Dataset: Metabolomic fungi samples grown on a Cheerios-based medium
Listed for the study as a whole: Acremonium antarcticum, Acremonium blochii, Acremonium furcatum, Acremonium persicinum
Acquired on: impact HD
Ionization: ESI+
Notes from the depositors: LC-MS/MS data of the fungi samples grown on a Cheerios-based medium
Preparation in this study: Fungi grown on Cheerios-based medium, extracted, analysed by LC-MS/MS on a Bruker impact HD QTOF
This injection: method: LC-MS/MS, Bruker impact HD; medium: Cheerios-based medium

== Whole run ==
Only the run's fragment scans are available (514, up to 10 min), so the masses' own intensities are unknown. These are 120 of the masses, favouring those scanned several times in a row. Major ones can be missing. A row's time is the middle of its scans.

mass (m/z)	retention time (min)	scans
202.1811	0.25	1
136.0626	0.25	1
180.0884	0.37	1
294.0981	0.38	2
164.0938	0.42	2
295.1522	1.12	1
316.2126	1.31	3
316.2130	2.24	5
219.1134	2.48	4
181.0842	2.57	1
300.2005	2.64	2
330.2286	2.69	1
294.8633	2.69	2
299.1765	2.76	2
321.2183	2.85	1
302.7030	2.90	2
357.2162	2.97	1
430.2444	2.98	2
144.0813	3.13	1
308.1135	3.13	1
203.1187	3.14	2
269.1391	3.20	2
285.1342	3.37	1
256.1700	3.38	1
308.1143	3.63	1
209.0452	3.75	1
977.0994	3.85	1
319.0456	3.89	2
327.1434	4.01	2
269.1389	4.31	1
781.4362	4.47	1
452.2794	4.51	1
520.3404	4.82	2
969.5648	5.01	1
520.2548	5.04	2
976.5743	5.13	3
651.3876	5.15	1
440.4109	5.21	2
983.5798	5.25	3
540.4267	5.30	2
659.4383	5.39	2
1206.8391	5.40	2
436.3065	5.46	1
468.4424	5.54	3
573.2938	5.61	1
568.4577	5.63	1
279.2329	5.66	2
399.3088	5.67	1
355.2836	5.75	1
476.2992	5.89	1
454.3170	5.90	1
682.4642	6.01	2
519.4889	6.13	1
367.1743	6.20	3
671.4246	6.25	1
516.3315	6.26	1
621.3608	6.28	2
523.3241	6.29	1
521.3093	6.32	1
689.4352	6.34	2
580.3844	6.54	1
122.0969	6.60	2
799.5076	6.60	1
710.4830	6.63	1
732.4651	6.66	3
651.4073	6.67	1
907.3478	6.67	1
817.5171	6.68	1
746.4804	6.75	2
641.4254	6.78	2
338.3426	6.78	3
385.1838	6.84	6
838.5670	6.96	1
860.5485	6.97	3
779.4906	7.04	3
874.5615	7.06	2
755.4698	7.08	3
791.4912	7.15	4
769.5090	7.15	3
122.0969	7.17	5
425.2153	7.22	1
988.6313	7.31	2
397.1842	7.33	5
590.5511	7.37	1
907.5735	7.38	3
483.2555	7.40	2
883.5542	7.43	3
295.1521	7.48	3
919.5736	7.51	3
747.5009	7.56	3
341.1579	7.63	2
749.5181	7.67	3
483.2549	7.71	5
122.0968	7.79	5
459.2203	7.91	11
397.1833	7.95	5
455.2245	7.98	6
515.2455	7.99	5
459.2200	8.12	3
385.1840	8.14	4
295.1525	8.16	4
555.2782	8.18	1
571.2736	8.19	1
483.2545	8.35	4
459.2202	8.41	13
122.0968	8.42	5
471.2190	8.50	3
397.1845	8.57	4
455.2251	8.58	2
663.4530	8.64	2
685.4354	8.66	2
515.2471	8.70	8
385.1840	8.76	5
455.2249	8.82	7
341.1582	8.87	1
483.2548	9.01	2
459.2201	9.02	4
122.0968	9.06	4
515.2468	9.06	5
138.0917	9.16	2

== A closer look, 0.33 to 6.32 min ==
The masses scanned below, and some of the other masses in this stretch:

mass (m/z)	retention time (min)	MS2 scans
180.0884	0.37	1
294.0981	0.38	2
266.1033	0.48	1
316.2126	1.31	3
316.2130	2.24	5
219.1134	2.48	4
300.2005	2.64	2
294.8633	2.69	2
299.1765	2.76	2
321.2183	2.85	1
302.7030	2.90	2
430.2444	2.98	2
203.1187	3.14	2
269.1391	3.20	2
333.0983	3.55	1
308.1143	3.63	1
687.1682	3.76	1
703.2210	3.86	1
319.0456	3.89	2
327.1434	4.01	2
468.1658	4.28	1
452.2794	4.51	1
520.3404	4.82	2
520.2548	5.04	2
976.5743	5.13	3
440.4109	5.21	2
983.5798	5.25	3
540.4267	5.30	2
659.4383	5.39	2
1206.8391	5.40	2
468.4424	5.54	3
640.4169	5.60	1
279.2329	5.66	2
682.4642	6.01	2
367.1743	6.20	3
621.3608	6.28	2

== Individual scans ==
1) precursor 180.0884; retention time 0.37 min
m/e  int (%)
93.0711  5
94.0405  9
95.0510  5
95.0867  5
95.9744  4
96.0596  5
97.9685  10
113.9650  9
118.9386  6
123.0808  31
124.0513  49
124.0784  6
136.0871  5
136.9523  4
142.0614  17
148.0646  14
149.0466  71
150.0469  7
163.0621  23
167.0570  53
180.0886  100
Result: Best ion formula, uncertain: C7H10N5O+. This spectrum alone may not be enough to confirm it.
Fragment ions: m/z 180.0886 C7H10N5O+ (precursor) | m/z 163.0621 C7H7N4O+ (loss of NH3) | m/z 149.0466 C6H5N4O+ (loss of CH5N) | m/z 124.0513 C5H6N3O+ (loss of C2H4N2) | m/z 94.0405 C4H4N3+ (loss of C3H6N2O)

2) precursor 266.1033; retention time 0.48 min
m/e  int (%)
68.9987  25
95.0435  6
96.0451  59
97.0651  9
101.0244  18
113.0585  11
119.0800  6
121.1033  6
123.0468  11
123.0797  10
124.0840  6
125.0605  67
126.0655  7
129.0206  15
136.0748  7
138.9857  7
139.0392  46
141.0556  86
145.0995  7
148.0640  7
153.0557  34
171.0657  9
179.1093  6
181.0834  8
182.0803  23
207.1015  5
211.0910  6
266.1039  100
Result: By mass alone: 153.0557 C8H9O3+, 141.0556 C7H9O3+, 125.0605 C7H9O2+, 101.0244 C4H5O3+, 96.0451 C5H6NO+.

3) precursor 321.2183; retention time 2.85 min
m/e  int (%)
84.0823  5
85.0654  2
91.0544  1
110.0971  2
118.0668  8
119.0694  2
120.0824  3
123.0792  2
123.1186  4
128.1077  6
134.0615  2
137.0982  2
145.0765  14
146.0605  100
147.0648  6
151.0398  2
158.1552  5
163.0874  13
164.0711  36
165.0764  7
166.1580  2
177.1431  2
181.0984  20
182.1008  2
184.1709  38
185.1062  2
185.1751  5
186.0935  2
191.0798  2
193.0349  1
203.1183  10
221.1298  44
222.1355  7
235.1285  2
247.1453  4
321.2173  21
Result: Formula candidates: C18H29N2O3+ 0.62. The first would be C18H28N2O3 as [M+H]+. Assuming C18H29N2O3+: assigned ions: 247.1453 C14H19N2O2+, 221.1298 C12H17N2O2+, 203.1183 C12H15N2O+, 184.1709 C11H22NO+, 181.0984 C9H13N2O2+, 164.0711 C9H10NO2+, 163.0874 C9H11N2O+, 158.1552 C9H20NO+, 146.0605 C9H8NO+, 145.0765 C9H9N2+, 128.1077 C7H14NO+.

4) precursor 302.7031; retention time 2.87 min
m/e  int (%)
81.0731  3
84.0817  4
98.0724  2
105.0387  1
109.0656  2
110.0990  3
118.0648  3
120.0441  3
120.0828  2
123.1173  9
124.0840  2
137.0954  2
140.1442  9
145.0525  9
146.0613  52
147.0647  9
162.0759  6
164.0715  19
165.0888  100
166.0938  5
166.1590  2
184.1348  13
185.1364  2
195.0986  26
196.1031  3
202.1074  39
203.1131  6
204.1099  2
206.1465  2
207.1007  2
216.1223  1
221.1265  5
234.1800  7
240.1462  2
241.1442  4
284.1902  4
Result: Unassigned.

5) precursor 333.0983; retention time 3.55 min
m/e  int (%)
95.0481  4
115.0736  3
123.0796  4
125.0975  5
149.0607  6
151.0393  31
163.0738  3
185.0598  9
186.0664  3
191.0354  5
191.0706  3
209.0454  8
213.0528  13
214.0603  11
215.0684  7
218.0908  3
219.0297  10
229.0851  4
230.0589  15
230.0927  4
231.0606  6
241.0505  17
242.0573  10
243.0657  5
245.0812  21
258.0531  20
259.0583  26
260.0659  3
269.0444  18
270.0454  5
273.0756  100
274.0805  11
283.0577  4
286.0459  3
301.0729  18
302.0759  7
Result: Likely formula C17H16O7 ([M+H]+, ion C17H17O7+).

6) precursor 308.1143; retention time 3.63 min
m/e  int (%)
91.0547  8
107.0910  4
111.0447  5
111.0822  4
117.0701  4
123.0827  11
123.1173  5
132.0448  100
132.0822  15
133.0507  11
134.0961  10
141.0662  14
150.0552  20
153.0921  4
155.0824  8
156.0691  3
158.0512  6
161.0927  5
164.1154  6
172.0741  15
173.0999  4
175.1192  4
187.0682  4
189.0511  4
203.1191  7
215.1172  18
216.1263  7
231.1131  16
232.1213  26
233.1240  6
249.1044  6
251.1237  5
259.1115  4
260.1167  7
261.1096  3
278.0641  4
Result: Mass differences fit C6H8O6 to 132.0822. By mass alone: 155.0824 C7H11N2O2+, 141.0662 C6H9N2O2+, 132.0822 C9H10N+, 123.1173 C9H15+, 91.0547 C7H7+.

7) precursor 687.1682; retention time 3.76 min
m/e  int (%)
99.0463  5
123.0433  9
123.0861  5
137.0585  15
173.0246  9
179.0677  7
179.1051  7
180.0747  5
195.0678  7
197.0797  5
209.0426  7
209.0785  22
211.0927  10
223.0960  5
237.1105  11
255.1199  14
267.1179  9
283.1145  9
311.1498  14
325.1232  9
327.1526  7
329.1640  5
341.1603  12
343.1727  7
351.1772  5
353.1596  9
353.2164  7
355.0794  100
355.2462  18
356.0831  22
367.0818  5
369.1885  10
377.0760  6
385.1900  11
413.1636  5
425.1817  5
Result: Best ion formula, uncertain: C34H32NaO14+. This scan alone may not settle the call.
Fragment ions: m/z 355.0794 C17H16NaO7+ | m/z 351.1772 C26H23O+ | m/z 325.1232 C23H17O2+ | m/z 311.1498 C16H23O6+ | m/z 267.1179 C21H15+ | m/z 223.0960 C10H16NaO4+ | m/z 209.0426 C8H10NaO5+ | m/z 197.0797 C8H14NaO4+ | m/z 179.1051 C9H16NaO2+

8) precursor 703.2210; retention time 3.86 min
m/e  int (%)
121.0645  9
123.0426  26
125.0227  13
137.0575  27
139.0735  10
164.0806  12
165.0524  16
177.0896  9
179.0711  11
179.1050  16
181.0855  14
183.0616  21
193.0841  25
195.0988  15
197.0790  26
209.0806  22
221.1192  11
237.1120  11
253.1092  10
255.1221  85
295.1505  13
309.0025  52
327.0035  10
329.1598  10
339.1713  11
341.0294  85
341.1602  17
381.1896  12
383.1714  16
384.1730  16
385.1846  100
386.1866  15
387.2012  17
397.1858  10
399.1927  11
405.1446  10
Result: No annotation.

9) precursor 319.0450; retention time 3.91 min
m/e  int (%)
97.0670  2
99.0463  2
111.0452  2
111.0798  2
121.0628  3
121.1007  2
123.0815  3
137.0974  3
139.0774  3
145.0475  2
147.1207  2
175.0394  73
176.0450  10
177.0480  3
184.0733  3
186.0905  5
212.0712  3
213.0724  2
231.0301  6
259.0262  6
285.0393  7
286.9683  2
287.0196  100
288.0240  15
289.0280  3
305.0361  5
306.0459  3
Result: Tentatively Lateropyrone, COC(=O)c1oc(=O)c2c(O)c3c(=O)cc(C)oc3cc2c1O (C15H10O8, [M+H]+). This scan alone may not settle the call.
Fragment ions: m/z 259.0262 C13H7O6+ (loss of C2H4O2) | m/z 231.0301 C12H7O5+ (loss of C3H4O3) | m/z 175.0394 C10H7O3+ (loss of C5H4O5)
Possible structures for C15H10O8 [M+H]+ (probability): 57% Lateropyrone, COC(=O)c1oc(=O)c2c(O)c3c(=O)cc(C)oc3cc2c1O | 43% none of these

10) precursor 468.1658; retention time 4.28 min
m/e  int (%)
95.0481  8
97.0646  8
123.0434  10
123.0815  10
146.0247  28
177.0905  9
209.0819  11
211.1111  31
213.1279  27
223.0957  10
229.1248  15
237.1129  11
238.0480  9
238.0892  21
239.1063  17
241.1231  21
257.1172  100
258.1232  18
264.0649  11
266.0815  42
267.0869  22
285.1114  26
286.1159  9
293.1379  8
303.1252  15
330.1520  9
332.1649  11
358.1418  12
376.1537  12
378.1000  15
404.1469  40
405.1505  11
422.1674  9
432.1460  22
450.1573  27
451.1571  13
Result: Mass differences fit 2 H2O to 432.1460. By mass alone: 123.0815 C8H11O+. Formula candidates: C17H30N3O10S+ 0.16.

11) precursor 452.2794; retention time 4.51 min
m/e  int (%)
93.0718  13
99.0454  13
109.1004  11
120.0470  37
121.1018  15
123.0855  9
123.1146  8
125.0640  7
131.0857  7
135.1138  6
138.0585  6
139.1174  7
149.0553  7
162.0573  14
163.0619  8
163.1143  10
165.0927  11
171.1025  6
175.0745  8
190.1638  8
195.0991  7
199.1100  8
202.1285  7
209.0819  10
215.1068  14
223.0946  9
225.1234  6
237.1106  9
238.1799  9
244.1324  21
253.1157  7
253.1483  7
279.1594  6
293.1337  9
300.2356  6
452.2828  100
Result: By mass alone: 171.1025 C9H15O3+, 131.0857 C10H11+, 121.1018 C9H13+.

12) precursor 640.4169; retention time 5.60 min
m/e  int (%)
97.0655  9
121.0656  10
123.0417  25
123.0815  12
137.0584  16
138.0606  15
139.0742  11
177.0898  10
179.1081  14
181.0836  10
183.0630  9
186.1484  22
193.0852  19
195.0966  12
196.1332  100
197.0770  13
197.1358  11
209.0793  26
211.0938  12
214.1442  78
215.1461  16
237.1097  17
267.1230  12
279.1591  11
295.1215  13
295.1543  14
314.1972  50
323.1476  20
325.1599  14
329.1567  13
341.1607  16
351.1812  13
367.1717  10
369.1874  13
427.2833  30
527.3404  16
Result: Tentatively Enniatin B, CC(C)C1OC(=O)C(C(C)C)N(C)C(=O)C(C(C)C)OC(=O)C(C(C)C)N(C)C(=O)C(C(C)C)OC(=O)C(C(C)C)N(C)C1=O (C33H57N3O9, [M+H]+).
Fragment ions: m/z 527.3404 C32H47O6+ | m/z 427.2833 C22H39N2O6+ | m/z 369.1874 C14H29N2O9+ | m/z 367.1717 C14H27N2O9+ | m/z 351.1812 C19H27O6+ | m/z 341.1607 C17H25O7+ | m/z 325.1599 C24H21O+ | m/z 323.1476 C12H23N2O8+ | m/z 314.1972 C16H28NO5+ | m/z 295.1543 C16H23O5+ | m/z 295.1215 C18H17NO3+• | m/z 267.1230 C14H19O5+ | m/z 214.1442 C11H20NO3+ | m/z 211.0938 C6H15N2O6+ | m/z 197.0770 C5H13N2O6+ | m/z 196.1332 C11H18NO2+ | m/z 193.0852 C9H11N3O2+• | m/z 181.0836 C5H13N2O5+ | m/z 179.1081 C11H15O2+ | m/z 177.0898 C9H11N3O+• | m/z 139.0742 C6H9N3O+• | m/z 123.0815 C8H11O+ | m/z 121.0656 C8H9O+ | m/z 97.0655 C6H9O+
Possible structures for C33H57N3O9 [M+H]+ (probability): 62% Enniatin B, CC(C)C1OC(=O)C(C(C)C)N(C)C(=O)C(C(C)C)OC(=O)C(C(C)C)N(C)C(=O)C(C(C)C)OC(=O)C(C(C)C)N(C)C1=O | 6% CCC(C)C1OC(=O)C(C(C)C)N(C)C(=O)C(C(C)C)OC(=O)C(C(C)C)NC(=O)C(C(C)C)OC(=O)C(C(C)C)N(C)C1=O | 4% CCCC1OC(=O)C(C(C)C)N(C)C(=O)C(CCC)OC(=O)C(C(C)C)N(C)C(=O)C(CCC)OC(=O)C(C(C)C)N(C)C1=O | 28% none of these

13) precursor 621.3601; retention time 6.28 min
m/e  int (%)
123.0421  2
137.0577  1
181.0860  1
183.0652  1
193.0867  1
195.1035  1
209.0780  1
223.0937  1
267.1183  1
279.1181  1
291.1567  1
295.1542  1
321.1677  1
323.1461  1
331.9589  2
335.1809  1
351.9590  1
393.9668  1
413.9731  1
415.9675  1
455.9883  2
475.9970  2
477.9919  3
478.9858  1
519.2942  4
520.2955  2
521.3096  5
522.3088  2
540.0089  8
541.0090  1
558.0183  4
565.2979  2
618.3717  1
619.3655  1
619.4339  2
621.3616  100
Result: Mass differences fit C4H8 to 565.2979.

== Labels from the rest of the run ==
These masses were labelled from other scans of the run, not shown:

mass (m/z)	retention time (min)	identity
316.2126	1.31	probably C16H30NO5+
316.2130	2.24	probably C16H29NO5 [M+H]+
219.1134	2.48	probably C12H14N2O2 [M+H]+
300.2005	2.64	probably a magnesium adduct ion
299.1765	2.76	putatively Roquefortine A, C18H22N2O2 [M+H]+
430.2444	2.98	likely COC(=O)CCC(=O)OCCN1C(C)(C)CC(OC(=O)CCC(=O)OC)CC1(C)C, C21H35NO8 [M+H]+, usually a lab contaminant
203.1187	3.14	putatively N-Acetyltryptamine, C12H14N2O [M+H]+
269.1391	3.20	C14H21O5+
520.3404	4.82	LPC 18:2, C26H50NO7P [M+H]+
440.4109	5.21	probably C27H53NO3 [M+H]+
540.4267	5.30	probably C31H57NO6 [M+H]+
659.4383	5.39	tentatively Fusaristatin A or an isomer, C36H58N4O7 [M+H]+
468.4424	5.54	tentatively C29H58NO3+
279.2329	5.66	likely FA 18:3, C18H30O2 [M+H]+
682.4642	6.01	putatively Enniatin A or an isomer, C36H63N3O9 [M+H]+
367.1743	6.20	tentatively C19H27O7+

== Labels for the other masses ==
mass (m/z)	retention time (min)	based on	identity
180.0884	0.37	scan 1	tentatively C7H10N5O+
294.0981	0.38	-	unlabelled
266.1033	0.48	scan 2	unlabelled
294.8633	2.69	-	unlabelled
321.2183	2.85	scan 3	unlabelled
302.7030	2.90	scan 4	unlabelled
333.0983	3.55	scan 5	probably C17H16O7 [M+H]+
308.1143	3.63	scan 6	unlabelled
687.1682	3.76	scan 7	tentatively C34H32NaO14+
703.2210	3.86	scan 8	unlabelled
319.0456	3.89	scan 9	tentatively Lateropyrone, C15H10O8 [M+H]+
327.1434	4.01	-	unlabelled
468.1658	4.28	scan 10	unlabelled
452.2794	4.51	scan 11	unlabelled
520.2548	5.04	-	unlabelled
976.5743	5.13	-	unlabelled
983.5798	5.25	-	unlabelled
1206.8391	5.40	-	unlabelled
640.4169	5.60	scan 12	tentatively Enniatin B, C33H57N3O9 [M+H]+
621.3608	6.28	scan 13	unlabelled